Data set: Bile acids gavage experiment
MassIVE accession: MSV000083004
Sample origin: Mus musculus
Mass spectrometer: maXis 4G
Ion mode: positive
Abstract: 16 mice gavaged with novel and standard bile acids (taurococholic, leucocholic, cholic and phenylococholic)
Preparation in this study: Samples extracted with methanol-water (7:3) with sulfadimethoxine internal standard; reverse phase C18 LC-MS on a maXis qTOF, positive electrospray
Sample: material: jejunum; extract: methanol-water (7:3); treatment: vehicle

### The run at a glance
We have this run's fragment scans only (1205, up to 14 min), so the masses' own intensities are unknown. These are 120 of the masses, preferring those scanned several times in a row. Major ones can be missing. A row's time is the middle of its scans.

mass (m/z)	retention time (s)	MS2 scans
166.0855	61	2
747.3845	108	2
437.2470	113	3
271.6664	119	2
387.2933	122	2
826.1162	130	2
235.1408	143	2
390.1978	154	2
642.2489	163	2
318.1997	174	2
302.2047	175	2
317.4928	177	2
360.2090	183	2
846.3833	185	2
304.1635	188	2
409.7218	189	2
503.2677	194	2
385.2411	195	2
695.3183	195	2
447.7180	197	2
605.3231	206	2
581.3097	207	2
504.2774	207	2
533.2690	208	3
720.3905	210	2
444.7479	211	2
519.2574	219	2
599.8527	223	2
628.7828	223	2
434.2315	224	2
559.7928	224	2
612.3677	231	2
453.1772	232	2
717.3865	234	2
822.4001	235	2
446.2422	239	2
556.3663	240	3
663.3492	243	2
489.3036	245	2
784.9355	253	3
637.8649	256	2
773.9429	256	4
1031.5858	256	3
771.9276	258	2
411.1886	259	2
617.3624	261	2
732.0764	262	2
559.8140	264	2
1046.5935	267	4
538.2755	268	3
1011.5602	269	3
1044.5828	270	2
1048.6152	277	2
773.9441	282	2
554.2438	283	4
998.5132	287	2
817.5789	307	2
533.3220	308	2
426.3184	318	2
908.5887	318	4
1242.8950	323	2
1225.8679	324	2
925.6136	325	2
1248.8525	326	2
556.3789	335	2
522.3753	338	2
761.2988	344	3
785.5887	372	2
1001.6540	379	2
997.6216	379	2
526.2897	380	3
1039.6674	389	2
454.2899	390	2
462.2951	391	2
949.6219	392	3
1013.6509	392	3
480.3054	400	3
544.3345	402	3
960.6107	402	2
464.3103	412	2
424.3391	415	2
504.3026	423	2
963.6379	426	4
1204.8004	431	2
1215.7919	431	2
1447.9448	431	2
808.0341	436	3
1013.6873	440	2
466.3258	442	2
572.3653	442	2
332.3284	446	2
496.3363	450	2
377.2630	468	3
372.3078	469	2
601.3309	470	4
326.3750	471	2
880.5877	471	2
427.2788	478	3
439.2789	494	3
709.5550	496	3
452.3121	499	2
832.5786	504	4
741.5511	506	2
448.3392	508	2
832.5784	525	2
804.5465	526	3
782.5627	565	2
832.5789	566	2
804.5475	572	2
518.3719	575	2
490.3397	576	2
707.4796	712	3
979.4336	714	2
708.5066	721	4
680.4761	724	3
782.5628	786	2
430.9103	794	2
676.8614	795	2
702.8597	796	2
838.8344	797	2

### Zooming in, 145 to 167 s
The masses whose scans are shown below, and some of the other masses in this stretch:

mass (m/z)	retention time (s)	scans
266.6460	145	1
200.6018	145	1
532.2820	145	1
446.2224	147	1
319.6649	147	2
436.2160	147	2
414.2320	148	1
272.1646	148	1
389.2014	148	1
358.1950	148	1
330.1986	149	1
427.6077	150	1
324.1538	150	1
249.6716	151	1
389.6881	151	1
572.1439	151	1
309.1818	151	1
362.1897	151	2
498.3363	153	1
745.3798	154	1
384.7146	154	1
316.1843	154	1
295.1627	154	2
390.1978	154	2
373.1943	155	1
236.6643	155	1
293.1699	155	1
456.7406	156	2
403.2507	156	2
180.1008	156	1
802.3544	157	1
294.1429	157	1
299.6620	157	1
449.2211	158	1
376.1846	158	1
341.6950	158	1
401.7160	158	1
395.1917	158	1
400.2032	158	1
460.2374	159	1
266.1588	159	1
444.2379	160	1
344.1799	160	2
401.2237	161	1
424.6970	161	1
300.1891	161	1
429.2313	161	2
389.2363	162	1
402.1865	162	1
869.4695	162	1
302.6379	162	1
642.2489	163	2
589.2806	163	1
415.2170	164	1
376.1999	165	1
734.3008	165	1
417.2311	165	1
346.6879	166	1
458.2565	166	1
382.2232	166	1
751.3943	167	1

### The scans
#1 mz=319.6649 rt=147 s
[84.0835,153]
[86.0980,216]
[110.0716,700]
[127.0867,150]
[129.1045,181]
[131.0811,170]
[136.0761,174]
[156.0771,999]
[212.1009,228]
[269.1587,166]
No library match. Formula: undetermined.

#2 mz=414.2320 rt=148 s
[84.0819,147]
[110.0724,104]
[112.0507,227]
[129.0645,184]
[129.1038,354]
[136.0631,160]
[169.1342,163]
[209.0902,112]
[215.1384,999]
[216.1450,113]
C18H32N5O6+; most likely C18H31N5O6 as [M+H]+. No structure assigned. A better scan would help confirm this.
Possible structures for C18H31N5O6 [M+H]+ (probability):
CC(NC(=O)C(N)CCC(N)=O)C(=O)N1CCCC1C(=O)NC(C(=O)O)C(C)C (in silico) 6%
CC(N)C(=O)NC(CCC(N)=O)C(=O)N1CCCC1C(=O)NC(C(=O)O)C(C)C (in silico) 4%
something else 90%
Peak assignments:
112.0507 = C4H6N3O+
136.0631 = C7H8N2O+•
169.1342 = C9H17N2O+
215.1384 = C10H19N2O3+
216.1450 = C8H18N5O2+

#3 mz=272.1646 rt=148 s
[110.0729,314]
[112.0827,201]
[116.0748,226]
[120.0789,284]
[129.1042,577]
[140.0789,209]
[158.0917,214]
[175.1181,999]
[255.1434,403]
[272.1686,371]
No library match. Formula: undetermined.

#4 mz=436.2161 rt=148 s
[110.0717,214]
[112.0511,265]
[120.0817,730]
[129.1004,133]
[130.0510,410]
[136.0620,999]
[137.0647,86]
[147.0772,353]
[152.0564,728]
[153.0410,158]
C20H30N5O6+; most likely C20H29N5O6 as [M+H]+. No structure assigned. A better scan would help confirm this.
Peak assignments:
110.0717 = C5H8N3+
112.0511 = C4H6N3O+
120.0817 = C8H10N+
136.0620 = C5H6N5+
147.0772 = C5H11N2O3+
152.0564 = C5H6N5O+
153.0410 = C5H5N4O2+

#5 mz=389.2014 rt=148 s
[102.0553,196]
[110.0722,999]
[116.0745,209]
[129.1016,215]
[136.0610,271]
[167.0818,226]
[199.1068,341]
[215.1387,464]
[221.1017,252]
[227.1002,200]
Tentative composition C16H29N4O7+. A better scan would help confirm this.
Peak assignments:
102.0553 = C4H8NO2+
129.1016 = C6H13N2O+
136.0610 = C4H10NO4+
167.0818 = C8H11N2O2+
199.1068 = C9H15N2O3+
215.1387 = C10H19N2O3+
221.1017 = C9H17O6+

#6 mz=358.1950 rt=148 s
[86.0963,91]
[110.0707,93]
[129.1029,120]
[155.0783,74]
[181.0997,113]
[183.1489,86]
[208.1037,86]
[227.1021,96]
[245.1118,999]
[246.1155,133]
C16H28N3O6+; most likely C16H27N3O6 as [M+H]+. No structure assigned.
Possible structures for C16H27N3O6 [M+H]+ (probability):
Ile-Pro-Glu, CCC(C)C(N)C(=O)N1CCCC1C(=O)NC(CCC(=O)O)C(=O)O 12%
Leu-Pro-Glu, CC(C)CC(N)C(=O)N1CCCC1C(=O)NC(CCC(=O)O)C(=O)O 4%
something else 84%
Peak assignments:
86.0963 = C5H12N+
110.0707 = C5H8N3+
129.1029 = C6H13N2O+
183.1489 = C10H19N2O+
227.1021 = C10H15N2O4+
245.1118 = C10H17N2O5+

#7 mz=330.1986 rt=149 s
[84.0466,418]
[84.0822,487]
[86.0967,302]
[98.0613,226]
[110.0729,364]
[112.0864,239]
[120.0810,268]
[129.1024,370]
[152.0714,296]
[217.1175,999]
Tentative composition C15H28N3O5+. A better scan would help confirm this.
Possible structures for C15H27N3O5 [M+H]+ (probability):
Ile-Thr-Pro, CCC(C)C(N)C(=O)NC(C(=O)N1CCCC1C(=O)O)C(C)O 11%
Ile-Pro-Thr, CCC(C)C(N)C(=O)N1CCCC1C(=O)NC(C(=O)O)C(C)O 10%
Leu-Thr-Pro, CC(C)CC(N)C(=O)NC(C(=O)N1CCCC1C(=O)O)C(C)O 6%
Leu-Pro-Thr, CC(C)CC(N)C(=O)N1CCCC1C(=O)NC(C(=O)O)C(C)O 6%
something else 67%
Peak assignments:
86.0967 = C5H12N+
112.0864 = C5H10N3+
120.0810 = C8H10N+
129.1024 = C6H13N2O+
152.0714 = C8H10NO2+
217.1175 = C9H17N2O4+

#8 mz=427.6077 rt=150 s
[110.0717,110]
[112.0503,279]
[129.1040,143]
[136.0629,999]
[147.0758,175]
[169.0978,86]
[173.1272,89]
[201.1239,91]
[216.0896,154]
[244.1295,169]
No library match. Formula: undetermined. By mass alone: 147.0758 C5H11N2O3+, 112.0503 C4H6N3O+.

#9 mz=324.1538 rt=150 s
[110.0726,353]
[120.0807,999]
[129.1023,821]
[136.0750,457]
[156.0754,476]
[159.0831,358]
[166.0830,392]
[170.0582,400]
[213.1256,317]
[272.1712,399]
Tentatively Ala-Ser-Phe, CC(N)C(=O)NC(CO)C(=O)NC(Cc1ccccc1)C(=O)O or a related isomer (C15H21N3O5, [M+H]+). A better scan would help confirm this.
Peak assignments:
120.0807 = C8H10N+
129.1023 = C6H13N2O+
136.0750 = C8H10NO+
166.0830 = C4H12N3O4+
170.0582 = C8H10O4+•
213.1256 = C13H15N3+•

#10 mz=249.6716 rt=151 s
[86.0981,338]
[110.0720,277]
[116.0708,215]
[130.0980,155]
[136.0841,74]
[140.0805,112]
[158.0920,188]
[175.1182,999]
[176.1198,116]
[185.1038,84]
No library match. Formula: undetermined.

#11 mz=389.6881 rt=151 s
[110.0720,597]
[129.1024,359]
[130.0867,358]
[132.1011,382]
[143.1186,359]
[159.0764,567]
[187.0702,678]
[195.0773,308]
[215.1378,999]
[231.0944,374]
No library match. Formula: undetermined. By mass alone: 159.0764 C6H11N2O3+, 143.1186 C7H15N2O+, 130.0867 C6H12NO2+, 129.1024 C6H13N2O+.

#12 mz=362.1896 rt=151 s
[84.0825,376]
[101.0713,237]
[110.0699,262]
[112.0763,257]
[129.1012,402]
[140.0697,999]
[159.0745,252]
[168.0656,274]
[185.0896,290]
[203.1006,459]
C15H28N3O7+; most likely C15H27N3O7 as [M+H]+. No structure assigned. A better scan would help confirm this.
Peak assignments:
101.0713 = C4H9N2O+
112.0763 = C6H10NO+
129.1012 = C6H13N2O+
140.0697 = C7H10NO2+
168.0656 = C8H10NO3+

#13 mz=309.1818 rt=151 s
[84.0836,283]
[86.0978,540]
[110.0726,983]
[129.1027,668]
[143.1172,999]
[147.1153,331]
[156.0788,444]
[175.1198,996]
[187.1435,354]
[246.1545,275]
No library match. Ranked ion formulas (unconfirmed): C13H29N2O4S+ 0.15. By mass alone: 129.1027 C6H13N2O+.

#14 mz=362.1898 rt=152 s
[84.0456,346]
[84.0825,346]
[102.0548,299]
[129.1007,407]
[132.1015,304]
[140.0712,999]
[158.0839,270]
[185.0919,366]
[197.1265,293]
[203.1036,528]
C15H28N3O7+; most likely C15H27N3O7 as [M+H]+. No structure assigned.
Possible structures for C15H27N3O7 [M+H]+ (probability):
Thr-Glu-Leu, CC(C)CC(NC(=O)C(CCC(=O)O)NC(=O)C(N)C(C)O)C(=O)O 16%
Thr-Glu-Ile, CCC(C)C(NC(=O)C(CCC(=O)O)NC(=O)C(N)C(C)O)C(=O)O 14%
something else 70%
Peak assignments:
102.0548 = C4H8NO2+
132.1015 = C6H14NO2+
140.0712 = C7H10NO2+
158.0839 = C10H10N2+•
185.0919 = C8H13N2O3+
203.1036 = C8H15N2O4+

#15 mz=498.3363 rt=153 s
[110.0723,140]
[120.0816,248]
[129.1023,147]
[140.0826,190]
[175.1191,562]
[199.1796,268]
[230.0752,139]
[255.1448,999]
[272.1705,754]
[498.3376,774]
C23H44N7O5+; most likely C23H43N7O5 as [M+H]+. No structure assigned. Likely class: Polypeptides.
Possible structures for C23H43N7O5 [M+H]+ (probability):
CCC(C)C(N)C(=O)NC(C(=O)N1CCCC1C(=O)NC(CCCNC(=N)N)C(=O)O)C(C)CC (in silico) 5%
CCC(C)C(NC(=O)C(N)CC(C)C)C(=O)N1CCCC1C(=O)NC(CCCNC(=N)N)C(=O)O (in silico) 3%
CCC(C)C(N)C(=O)NC(CC(C)C)C(=O)N1CCCC1C(=O)NC(CCCNC(=N)N)C(=O)O (in silico) 3%
something else 89%
Peak assignments:
120.0816 = C8H10N+
129.1023 = C6H13N2O+
140.0826 = C6H10N3O+
175.1191 = C6H15N4O2+
199.1796 = C11H23N2O+
230.0752 = C6H10N6O4+•
255.1448 = C11H19N4O3+
272.1705 = C11H22N5O3+
498.3376 = precursor

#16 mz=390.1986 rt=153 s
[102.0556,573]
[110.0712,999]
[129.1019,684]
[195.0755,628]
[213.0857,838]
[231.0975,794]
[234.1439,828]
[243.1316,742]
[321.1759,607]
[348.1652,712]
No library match. Formula: undetermined. By mass alone: 102.0556 C4H8NO2+.

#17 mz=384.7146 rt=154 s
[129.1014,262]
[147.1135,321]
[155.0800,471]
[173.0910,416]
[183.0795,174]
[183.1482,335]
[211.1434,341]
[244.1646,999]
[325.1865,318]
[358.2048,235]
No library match. Formula: undetermined.

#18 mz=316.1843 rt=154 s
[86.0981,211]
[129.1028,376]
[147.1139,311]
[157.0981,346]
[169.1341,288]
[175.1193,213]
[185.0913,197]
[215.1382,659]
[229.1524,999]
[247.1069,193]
C14H26N3O5+; most likely C14H25N3O5 as [M+H]+. No structure assigned.

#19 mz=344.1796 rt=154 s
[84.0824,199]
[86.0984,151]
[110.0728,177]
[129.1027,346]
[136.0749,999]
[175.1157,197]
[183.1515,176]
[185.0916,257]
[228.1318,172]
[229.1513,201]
Composition C15H26N3O6+; not identified further. This ion alone may not settle the call.
Peak assignments:
129.1027 = C6H13N2O+
136.0749 = C8H10NO+
185.0916 = C8H13N2O3+

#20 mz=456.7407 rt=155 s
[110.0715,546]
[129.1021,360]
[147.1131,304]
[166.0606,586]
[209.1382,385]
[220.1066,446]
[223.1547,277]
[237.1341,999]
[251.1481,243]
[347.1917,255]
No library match. Formula: undetermined.

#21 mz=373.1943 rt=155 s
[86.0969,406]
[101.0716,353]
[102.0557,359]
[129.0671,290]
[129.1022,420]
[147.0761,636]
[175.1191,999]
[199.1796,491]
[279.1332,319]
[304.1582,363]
Tentative composition C17H29N2O7+. This ion alone may not settle the call.
Peak assignments:
86.0969 = C5H12N+
101.0716 = C4H9N2O+
102.0557 = C4H8NO2+
129.1022 = C6H13N2O+
147.0761 = C5H11N2O3+
199.1796 = C11H23N2O+
279.1332 = C14H19N2O4+

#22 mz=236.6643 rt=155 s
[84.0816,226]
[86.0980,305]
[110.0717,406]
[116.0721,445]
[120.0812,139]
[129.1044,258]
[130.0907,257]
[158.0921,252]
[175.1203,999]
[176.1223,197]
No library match. Formula: undetermined.

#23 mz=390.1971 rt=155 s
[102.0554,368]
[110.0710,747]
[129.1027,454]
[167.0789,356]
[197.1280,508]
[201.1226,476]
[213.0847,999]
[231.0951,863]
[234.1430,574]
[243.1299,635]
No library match. Formula: undetermined. By mass alone: 129.1027 C6H13N2O+, 110.0710 C5H8N3+, 102.0554 C4H8NO2+. Often a marker: 110.0710 (histidine immonium); isomers are possible.

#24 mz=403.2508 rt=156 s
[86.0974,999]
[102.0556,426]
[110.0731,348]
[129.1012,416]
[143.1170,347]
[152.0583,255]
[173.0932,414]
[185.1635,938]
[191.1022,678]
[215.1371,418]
Tentative composition C18H35N4O6+. A better scan would help confirm this.

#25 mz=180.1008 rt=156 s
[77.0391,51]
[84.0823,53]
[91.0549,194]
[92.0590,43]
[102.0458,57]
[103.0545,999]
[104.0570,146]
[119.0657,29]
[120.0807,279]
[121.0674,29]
C10H14NO2+; most likely C10H13NO2 as [M+H]+. No structure assigned.
Possible structures for C10H13NO2 [M+H]+ (probability):
Methyl l-phenylalaninate, COC(=O)C(N)Cc1ccccc1 22%
N-(2-hydroxy-2-phenylethyl)acetamide, CC(=O)NCC(O)c1ccccc1 3%
something else 75%
Peak assignments:
77.0391 = C6H5+
91.0549 = C7H7+ (C3H7NO2 lost)
103.0545 = C8H7+ (C2H7NO2 lost)
120.0807 = C8H10N+ (C2H4O2 lost)

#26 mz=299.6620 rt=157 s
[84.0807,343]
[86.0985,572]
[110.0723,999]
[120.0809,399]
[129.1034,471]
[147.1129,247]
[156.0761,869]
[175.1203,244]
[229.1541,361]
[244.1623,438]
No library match. Formula: undetermined. By mass alone: 84.0807 C5H10N+. Often a marker: 84.0807 (lysine or pipecolate immonium); isomers are possible.

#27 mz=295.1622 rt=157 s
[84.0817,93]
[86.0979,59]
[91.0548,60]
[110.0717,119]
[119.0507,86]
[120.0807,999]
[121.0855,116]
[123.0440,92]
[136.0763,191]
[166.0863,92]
C15H23N2O4+; most likely C15H22N2O4 as [M+H]+. No structure assigned. Likely class: Carboxylic acids and derivatives.
Possible structures for C15H22N2O4 [M+H]+ (probability):
2-(6-aminohexanoylamino)-3-(4-hydroxyphenyl)propanoic acid, NCCCCCC(=O)NC(Cc1ccc(O)cc1)C(=O)O 14%
H-Leu-Tyr-OH, CC(C)CC(N)C(=O)NC(Cc1ccc(O)cc1)C(=O)O 13%
Ile-Tyr, CCC(C)C(N)C(=O)NC(Cc1ccc(O)cc1)C(=O)O 4%
something else 69%
Peak assignments:
91.0548 = C7H7+
120.0807 = C8H10N+
123.0440 = C7H7O2+
136.0763 = C8H10NO+
166.0863 = C9H12NO2+

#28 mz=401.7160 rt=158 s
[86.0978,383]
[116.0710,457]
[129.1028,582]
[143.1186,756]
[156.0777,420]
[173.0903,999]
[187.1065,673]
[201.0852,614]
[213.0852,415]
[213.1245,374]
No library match. Formula: undetermined. By mass alone: 143.1186 C7H15N2O+, 129.1028 C6H13N2O+, 116.0710 C5H10NO2+.

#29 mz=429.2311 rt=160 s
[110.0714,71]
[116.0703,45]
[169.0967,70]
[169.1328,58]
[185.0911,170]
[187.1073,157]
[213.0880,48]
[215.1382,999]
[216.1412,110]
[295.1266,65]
C19H33N4O7+; most likely C19H32N4O7 as [M+H]+. No structure assigned. Likely class: Polypeptides.
Possible structures for C19H32N4O7 [M+H]+ (probability):
CC(C)C(N)C(=O)NC(CC(=O)O)C(=O)N1CCCC1C(=O)NC(C(=O)O)C(C)C (in silico) 16%
something else 84%
Peak assignments:
110.0714 = C5H8N3+
116.0703 = C5H10NO2+
169.0967 = C8H13N2O2+
169.1328 = C9H17N2O+
185.0911 = C8H13N2O3+
187.1073 = C8H15N2O3+
213.0880 = C9H13N2O4+
215.1382 = C10H19N2O3+

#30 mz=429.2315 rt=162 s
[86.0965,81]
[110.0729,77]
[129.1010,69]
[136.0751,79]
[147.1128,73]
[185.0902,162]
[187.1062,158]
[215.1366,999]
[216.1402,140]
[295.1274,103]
Tentative composition C19H33N4O7+. A better scan would help confirm this. Some main peaks are unassigned, so the spectrum may be mixed.

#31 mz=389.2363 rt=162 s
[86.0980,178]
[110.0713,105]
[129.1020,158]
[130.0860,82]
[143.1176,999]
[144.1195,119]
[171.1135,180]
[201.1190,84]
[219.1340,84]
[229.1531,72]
C17H33N4O6+; most likely C17H32N4O6 as [M+H]+. No structure assigned.
Peak assignments:
110.0713 = C5H8N3+
129.1020 = C6H13N2O+
130.0860 = C6H12NO2+
143.1176 = C7H15N2O+
171.1135 = C8H15N2O2+
219.1340 = C9H19N2O4+

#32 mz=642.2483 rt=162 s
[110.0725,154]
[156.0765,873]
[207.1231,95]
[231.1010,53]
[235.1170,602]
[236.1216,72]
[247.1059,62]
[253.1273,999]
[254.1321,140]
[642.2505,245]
C29H36N7O10+; most likely C29H35N7O10 as [M+H]+. No structure assigned. Likely class: Polypeptides.
Possible structures for C29H35N7O10 [M+H]+ (probability):
O=C(O)CC(NC(=O)C(Cc1ccc(O)cc1)NC(=O)C1CCC(=O)N1)C(=O)N1CCCC1C(=O)NC(Cc1cnc[nH]1)C(=O)O (in silico) 22%
something else 78%
Peak assignments:
156.0765 = C6H10N3O2+
231.1010 = C14H15O3+
235.1170 = C10H19O6+
253.1273 = C10H21O7+
642.2505 = precursor

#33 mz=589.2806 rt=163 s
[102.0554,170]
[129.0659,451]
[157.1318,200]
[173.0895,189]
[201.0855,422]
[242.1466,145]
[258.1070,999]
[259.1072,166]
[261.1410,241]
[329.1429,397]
C24H41N6O11+; most likely C24H40N6O11 as [M+H]+. No structure assigned.
Peak assignments:
102.0554 = C4H8NO2+
129.0659 = C5H9N2O2+
201.0855 = C6H11N5O3+•
242.1466 = C6H20N5O5+
259.1072 = C14H15N2O3+

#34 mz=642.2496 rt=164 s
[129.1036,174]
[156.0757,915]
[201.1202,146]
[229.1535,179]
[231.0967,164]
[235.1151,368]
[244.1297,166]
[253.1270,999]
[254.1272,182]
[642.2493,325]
C29H36N7O10+; most likely C29H35N7O10 as [M+H]+. No structure assigned. A better scan would help confirm this.
Possible structures for C29H35N7O10 [M+H]+ (probability):
O=C(O)CC(NC(=O)C(Cc1ccc(O)cc1)NC(=O)C1CCC(=O)N1)C(=O)N1CCCC1C(=O)NC(Cc1cnc[nH]1)C(=O)O (in silico) 20%
something else 80%
Peak assignments:
229.1535 = C11H21N2O3+
231.0967 = C9H15N2O5+
235.1151 = C6H15N6O4+
253.1270 = C10H21O7+
642.2493 = precursor

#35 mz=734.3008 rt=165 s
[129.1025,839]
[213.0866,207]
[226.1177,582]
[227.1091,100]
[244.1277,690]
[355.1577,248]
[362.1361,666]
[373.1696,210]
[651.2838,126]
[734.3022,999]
C29H48N7O13S+; most likely C29H47N7O13S as [M+H]+. No structure assigned.
Peak assignments:
129.1025 = C6H13N2O+
213.0866 = C9H13N2O4+
226.1177 = C10H16N3O3+
734.3022 = precursor

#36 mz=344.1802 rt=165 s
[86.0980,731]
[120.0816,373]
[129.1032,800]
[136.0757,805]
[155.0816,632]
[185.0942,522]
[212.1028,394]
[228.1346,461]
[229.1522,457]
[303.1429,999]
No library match. Formula: undetermined. By mass alone: 155.0816 C7H11N2O2+, 136.0757 C8H10NO+. Often a marker: 136.0757 (tyrosine immonium); isomers are possible.

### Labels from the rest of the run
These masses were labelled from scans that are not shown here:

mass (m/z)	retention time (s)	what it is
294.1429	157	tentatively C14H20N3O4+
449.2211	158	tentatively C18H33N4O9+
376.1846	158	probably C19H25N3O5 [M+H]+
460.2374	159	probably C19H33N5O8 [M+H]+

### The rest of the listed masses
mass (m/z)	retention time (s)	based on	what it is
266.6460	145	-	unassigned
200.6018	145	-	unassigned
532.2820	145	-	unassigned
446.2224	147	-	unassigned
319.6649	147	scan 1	unassigned
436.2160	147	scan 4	probably C20H29N5O6 [M+H]+
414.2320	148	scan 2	probably C18H31N5O6 [M+H]+
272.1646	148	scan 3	unassigned
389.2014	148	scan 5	tentatively C16H29N4O7+
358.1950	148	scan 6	probably C16H27N3O6 [M+H]+
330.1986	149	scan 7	tentatively C15H28N3O5+
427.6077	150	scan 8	unassigned
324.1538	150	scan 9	tentatively Ala-Ser-Phe or an isomer, C15H21N3O5 [M+H]+
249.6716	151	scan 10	unassigned
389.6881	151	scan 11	unassigned
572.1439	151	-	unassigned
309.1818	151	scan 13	unassigned
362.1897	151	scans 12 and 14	probably C15H27N3O7 [M+H]+
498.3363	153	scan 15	probably C23H43N7O5 [M+H]+
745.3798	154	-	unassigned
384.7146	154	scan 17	unassigned
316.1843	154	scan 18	probably C14H25N3O5 [M+H]+
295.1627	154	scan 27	probably C15H22N2O4 [M+H]+
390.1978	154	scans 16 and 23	unassigned
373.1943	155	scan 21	tentatively C17H29N2O7+
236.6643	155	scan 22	unassigned
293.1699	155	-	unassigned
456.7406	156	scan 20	unassigned
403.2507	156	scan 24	tentatively C18H35N4O6+
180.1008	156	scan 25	probably C10H13NO2 [M+H]+
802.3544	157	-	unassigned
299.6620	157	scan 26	unassigned
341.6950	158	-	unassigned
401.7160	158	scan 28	unassigned
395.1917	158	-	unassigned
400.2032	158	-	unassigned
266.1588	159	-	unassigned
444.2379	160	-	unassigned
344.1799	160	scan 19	probably C15H26N3O6+
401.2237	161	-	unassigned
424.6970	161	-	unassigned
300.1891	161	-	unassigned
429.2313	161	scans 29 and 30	probably C19H32N4O7 [M+H]+
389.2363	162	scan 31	probably C17H32N4O6 [M+H]+
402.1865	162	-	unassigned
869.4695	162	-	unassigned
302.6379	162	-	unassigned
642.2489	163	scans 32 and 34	probably C29H35N7O10 [M+H]+
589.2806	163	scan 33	probably C24H40N6O11 [M+H]+
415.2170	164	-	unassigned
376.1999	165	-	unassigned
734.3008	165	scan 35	probably C29H47N7O13S [M+H]+
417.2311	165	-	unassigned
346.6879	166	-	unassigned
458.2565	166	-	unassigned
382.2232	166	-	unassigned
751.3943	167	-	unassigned